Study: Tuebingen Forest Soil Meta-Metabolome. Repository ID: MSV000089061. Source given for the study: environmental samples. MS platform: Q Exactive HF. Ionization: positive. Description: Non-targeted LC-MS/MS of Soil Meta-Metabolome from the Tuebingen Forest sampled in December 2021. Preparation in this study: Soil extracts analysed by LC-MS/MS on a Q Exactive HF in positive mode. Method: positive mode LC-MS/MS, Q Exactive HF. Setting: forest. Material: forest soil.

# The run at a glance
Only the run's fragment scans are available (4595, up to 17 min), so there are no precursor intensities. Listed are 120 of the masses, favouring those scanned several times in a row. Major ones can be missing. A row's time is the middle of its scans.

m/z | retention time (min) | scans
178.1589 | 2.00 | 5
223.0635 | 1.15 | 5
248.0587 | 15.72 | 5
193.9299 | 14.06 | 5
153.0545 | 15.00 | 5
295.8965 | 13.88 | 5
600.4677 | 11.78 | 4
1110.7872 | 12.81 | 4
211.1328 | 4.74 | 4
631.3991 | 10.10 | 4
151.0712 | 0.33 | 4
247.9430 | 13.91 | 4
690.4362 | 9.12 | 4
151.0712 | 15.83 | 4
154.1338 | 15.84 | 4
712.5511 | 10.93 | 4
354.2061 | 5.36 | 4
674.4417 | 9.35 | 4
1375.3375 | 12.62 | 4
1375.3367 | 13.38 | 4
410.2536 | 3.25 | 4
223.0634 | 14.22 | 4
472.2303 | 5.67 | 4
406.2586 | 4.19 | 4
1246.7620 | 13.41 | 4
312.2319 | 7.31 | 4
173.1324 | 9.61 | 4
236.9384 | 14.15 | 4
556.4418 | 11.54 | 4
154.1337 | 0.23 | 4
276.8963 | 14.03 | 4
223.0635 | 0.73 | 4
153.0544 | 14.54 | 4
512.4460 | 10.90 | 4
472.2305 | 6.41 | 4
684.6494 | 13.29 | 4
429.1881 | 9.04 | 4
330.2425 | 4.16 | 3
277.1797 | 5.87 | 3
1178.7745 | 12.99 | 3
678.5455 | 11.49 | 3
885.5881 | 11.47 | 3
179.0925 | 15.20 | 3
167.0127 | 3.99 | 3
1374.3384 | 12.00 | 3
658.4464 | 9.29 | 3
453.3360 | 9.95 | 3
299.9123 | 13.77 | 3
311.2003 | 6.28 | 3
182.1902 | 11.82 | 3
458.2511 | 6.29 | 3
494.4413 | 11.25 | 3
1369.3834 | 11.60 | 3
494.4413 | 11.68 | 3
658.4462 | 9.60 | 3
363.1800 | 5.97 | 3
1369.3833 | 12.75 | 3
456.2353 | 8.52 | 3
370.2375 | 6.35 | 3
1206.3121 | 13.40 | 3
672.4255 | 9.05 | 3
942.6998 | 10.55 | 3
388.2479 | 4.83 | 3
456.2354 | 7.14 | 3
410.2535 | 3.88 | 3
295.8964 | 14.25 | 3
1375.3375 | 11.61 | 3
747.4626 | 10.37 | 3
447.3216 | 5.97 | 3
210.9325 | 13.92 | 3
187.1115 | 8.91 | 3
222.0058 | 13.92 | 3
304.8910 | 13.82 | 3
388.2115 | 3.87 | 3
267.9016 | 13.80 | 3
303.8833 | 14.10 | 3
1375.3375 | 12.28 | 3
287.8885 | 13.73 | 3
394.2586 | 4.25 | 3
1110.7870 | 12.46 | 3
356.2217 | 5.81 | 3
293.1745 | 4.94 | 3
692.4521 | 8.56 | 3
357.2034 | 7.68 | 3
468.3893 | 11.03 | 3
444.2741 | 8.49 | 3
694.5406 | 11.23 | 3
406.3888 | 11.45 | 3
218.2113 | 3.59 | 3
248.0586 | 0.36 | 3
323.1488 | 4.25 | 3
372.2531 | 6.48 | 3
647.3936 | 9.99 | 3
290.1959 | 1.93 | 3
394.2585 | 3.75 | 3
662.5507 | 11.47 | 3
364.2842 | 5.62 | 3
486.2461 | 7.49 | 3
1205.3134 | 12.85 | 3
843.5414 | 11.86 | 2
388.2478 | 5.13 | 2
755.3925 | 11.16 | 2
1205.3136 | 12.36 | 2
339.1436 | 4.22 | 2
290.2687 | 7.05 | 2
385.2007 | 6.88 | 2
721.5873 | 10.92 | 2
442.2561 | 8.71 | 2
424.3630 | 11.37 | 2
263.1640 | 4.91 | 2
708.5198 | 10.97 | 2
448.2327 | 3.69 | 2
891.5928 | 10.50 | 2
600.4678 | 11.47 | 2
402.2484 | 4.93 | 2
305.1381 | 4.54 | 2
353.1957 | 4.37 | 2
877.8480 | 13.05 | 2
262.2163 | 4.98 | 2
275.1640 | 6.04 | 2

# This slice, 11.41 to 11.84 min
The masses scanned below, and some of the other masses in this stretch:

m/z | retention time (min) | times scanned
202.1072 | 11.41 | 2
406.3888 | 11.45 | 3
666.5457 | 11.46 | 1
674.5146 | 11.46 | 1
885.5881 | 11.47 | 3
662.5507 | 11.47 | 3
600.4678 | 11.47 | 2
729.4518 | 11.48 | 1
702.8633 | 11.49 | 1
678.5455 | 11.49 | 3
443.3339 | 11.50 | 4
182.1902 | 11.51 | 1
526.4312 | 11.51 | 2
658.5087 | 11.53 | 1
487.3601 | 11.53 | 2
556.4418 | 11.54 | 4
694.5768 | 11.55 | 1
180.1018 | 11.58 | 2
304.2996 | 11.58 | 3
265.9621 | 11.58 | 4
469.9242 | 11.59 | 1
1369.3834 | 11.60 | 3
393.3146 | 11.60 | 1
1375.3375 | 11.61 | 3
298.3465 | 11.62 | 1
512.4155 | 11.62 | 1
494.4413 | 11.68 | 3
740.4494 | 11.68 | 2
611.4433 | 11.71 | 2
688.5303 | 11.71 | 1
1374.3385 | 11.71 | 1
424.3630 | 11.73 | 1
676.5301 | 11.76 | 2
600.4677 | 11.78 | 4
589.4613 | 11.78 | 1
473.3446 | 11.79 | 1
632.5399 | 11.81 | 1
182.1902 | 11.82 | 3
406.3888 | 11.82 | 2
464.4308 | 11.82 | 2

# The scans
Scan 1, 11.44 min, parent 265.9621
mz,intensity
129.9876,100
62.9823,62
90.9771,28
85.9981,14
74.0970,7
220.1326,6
Reads as inorganic or metal-containing ion.

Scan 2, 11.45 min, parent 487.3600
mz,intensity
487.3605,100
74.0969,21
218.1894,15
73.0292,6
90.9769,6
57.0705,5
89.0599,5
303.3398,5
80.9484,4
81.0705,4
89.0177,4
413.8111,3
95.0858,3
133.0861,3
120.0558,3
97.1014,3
Ion formula C25H52NaO7+; adduct and structure open. This ion alone may not settle the call.

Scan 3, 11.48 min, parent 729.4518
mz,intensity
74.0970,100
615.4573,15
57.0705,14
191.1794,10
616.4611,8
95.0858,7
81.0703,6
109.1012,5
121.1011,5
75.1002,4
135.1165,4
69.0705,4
Fragments with one fitting formula: 95.0858 C7H11+, 81.0703 C6H9+.

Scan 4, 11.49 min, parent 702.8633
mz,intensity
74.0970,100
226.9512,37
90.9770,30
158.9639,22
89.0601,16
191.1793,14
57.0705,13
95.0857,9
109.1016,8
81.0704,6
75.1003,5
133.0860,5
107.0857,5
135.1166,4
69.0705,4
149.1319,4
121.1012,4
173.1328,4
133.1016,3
Fragments with one fitting formula: 109.1016 C8H13+, 95.0857 C7H11+, 89.0601 C4H9O2+, 81.0704 C6H9+.

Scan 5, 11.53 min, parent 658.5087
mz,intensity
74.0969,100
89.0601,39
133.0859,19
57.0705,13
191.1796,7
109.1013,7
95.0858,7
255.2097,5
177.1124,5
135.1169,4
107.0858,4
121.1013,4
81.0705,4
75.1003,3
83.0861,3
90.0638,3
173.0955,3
Ion formula C33H72NO11+; adduct and structure open. Likely class: Organooxygen compounds. This scan alone may not settle the call.
Annotated peaks: m/z 57.0705 C4H9+; m/z 89.0601 C4H9O2+; m/z 95.0858 C7H11+; m/z 107.0858 C8H11+; m/z 109.1013 C8H13+; m/z 177.1124 C8H17O4+; m/z 191.1796 C14H23+

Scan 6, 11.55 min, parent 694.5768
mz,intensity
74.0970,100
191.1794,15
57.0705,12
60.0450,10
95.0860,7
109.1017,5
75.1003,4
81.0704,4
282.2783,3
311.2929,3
Fragments with one fitting formula: 109.1017 C8H13+, 95.0860 C7H11+.

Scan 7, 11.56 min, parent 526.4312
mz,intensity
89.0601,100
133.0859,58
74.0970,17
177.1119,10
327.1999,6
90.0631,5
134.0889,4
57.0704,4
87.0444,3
Best ion formula, uncertain: C27H60NO8+. Likely class: Organooxygen compounds.
Chance of each structure for C27H56O8 [M+NH4]+: CCCCCCCCCCCCCOCCOCCOCCOCCOCCOCCOCCO 24%; CC(C)CCCCCCCCCCOCCOCCOCCOCCOCCOCCOCCO 3%; CCCCCCCCCCCC(C)OCCOCCOCCOCCOCCOCCOCCO (in silico) 3%; not listed 70%

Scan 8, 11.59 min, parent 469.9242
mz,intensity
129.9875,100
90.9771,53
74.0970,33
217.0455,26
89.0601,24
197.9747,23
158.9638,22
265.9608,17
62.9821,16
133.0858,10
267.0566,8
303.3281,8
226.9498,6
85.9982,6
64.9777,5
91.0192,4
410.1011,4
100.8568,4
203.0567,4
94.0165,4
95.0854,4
Reads as inorganic or metal-containing ion.

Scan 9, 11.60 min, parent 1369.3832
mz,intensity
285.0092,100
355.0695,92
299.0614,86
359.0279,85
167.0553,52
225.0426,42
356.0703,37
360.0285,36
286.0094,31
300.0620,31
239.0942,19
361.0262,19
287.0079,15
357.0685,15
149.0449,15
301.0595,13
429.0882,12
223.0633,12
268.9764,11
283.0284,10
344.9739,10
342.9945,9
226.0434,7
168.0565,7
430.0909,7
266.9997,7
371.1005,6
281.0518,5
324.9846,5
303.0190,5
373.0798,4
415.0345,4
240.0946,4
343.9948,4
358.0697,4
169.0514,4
Reads as siloxane background ion.

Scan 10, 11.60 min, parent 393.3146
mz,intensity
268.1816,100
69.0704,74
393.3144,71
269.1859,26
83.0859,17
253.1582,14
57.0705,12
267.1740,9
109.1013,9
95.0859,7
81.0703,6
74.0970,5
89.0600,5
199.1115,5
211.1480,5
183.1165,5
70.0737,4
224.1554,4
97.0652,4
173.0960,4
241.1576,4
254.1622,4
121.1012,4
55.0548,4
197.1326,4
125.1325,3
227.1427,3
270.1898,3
[M+H]+ of C28H40O; best candidate, uncertain: Ergosta-4,6,8(14),22-tetraen-3-one, CC(C)C(C)C=CC(C)C1CCC2=C3C=CC4=CC(=O)CCC4(C)C3CCC21C.
Chance of each structure for C28H40O [M+H]+: Ergosta-4,6,8(14),22-tetraen-3-one, CC(C)C(C)C=CC(C)C1CCC2=C3C=CC4=CC(=O)CCC4(C)C3CCC21C 67%; not listed 33%
Annotated peaks: m/z 57.0705 C4H9+; m/z 69.0704 C5H9+; m/z 81.0703 C6H9+; m/z 83.0859 C6H11+; m/z 95.0859 C7H11+; m/z 97.0652 C6H9O+; m/z 109.1013 C8H13+; m/z 173.0960 C12H13O+; m/z 183.1165 C14H15+; m/z 199.1115 C14H15O+; m/z 211.1480 C16H19+; m/z 253.1582 C18H21O+; m/z 267.1740 C19H23O+; m/z 268.1816 C19H24O+•; m/z 393.3144 C28H41O+ (precursor)

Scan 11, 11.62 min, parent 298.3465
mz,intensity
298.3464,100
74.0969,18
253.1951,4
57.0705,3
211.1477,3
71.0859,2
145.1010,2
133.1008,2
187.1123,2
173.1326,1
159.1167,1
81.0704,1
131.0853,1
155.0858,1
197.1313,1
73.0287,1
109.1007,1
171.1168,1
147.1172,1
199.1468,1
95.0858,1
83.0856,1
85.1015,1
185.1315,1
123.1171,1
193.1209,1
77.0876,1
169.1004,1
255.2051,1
Ion formula C20H44N+; adduct and structure open. Likely class: Organonitrogen compounds.
Annotated peaks: m/z 57.0705 C4H9+; m/z 71.0859 C5H11+; m/z 74.0969 C4H12N+; m/z 83.0856 C6H11+; m/z 85.1015 C6H13+; m/z 298.3464 C20H44N+ (precursor)

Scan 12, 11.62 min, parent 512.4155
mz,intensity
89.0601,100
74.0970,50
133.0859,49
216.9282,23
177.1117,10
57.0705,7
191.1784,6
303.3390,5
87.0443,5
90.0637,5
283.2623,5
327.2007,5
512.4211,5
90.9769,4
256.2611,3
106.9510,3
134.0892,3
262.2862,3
Best ion formula, uncertain: C26H58NO8+. Likely class: Organooxygen compounds.
Annotated peaks: m/z 57.0705 C4H9+; m/z 87.0443 C4H7O2+; m/z 89.0601 C4H9O2+; m/z 177.1117 C8H17O4+; m/z 327.2007 C14H31O8+; m/z 512.4211 C26H58NO8+ (precursor)

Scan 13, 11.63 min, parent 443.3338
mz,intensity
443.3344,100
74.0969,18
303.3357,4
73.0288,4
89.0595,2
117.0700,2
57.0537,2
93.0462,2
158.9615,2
Ion formula C23H48NaO6+; adduct and structure open. This ion alone may not settle the call.

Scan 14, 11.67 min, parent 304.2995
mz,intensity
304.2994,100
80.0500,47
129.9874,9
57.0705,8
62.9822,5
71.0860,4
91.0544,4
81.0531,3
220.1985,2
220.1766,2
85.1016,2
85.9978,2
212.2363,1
Cetylpyridinium, CCCCCCCCCCCCCCCC[n+]1ccccc1 or a close isomer (C21H38N, [M]+). Likely class: Pyridines and derivatives.
Annotated peaks: m/z 57.0705 C4H9+; m/z 71.0860 C5H11+; m/z 80.0500 C5H6N+; m/z 91.0544 C7H7+; m/z 304.2994 C21H38N+ (precursor)

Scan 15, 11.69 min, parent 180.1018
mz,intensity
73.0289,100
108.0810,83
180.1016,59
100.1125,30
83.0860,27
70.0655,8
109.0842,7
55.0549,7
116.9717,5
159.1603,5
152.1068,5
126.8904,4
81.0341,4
Ion formula C10H14NO2+; adduct and structure open.
Annotated peaks: m/z 55.0549 C4H7+; m/z 70.0655 C4H8N+; m/z 73.0289 C3H5O2+; m/z 81.0341 C5H5O+; m/z 83.0860 C6H11+; m/z 108.0810 C7H10N+; m/z 152.1068 C9H14NO+; m/z 180.1016 C10H14NO2+ (precursor)

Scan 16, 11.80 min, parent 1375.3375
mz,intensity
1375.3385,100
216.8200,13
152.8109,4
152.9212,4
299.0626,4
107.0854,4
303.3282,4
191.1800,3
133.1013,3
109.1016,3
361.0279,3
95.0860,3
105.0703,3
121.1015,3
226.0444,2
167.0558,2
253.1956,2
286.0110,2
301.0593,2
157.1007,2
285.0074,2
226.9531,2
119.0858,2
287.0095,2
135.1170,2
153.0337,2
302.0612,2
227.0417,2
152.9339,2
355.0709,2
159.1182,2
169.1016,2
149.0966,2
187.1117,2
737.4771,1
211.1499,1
Fragments with one fitting formula: 169.1016 C13H13+, 149.0966 C10H13O+, 119.0858 C9H11+, 109.1016 C8H13+, 107.0854 C8H11+, 105.0703 C8H9+, 95.0860 C7H11+.

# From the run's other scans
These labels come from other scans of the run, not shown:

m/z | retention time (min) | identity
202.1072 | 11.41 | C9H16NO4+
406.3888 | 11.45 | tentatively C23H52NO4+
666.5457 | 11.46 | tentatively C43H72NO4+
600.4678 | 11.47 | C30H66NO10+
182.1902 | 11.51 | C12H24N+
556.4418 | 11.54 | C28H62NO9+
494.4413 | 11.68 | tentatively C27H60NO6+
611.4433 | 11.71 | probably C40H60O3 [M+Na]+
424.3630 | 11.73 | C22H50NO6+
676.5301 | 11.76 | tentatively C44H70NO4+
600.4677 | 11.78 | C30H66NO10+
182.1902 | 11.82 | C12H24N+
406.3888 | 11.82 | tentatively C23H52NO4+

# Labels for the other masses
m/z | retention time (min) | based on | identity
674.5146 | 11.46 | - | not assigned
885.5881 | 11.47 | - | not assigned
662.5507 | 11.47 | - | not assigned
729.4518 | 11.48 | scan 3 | not assigned
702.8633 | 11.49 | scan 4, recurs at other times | not assigned (perhaps background, or a peak's tail)
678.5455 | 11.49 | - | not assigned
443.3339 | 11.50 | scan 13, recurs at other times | probably C23H48NaO6+ (perhaps background, or a peak's tail)
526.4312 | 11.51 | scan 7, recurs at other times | tentatively C27H60NO8+ (perhaps background, or a peak's tail)
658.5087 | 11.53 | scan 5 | probably C33H72NO11+
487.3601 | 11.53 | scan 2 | probably C25H52NaO7+
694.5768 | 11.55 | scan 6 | not assigned
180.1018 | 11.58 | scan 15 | C10H14NO2+
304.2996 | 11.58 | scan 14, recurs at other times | Cetylpyridinium or an isomer, C21H38N [M]+, usually a lab contaminant (perhaps background, or a peak's tail)
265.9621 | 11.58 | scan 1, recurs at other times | probably an inorganic or metal-containing ion (perhaps background, or a peak's tail)
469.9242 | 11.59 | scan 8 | probably an inorganic or metal-containing ion
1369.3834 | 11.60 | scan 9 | probably a siloxane background ion
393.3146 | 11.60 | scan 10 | tentatively Ergosta-4,6,8(14),22-tetraen-3-one, C28H40O [M+H]+
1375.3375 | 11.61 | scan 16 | not assigned
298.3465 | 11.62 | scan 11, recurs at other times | C20H44N+ (perhaps background, or a peak's tail)
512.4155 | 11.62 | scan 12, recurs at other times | tentatively C26H58NO8+ (perhaps background, or a peak's tail)
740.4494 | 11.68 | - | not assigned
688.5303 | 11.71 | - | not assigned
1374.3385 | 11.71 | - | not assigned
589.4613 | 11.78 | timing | probably [M+H]+ of the molecule that gives 611.4433 (C40H60O3)
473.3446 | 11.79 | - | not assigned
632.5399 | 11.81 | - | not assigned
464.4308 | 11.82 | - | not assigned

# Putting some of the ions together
- At 11.71 min, 2 masses probably come from one molecule, C40H60O3: 611.4433 [M+Na]+ and 589.4613 [M+H]+.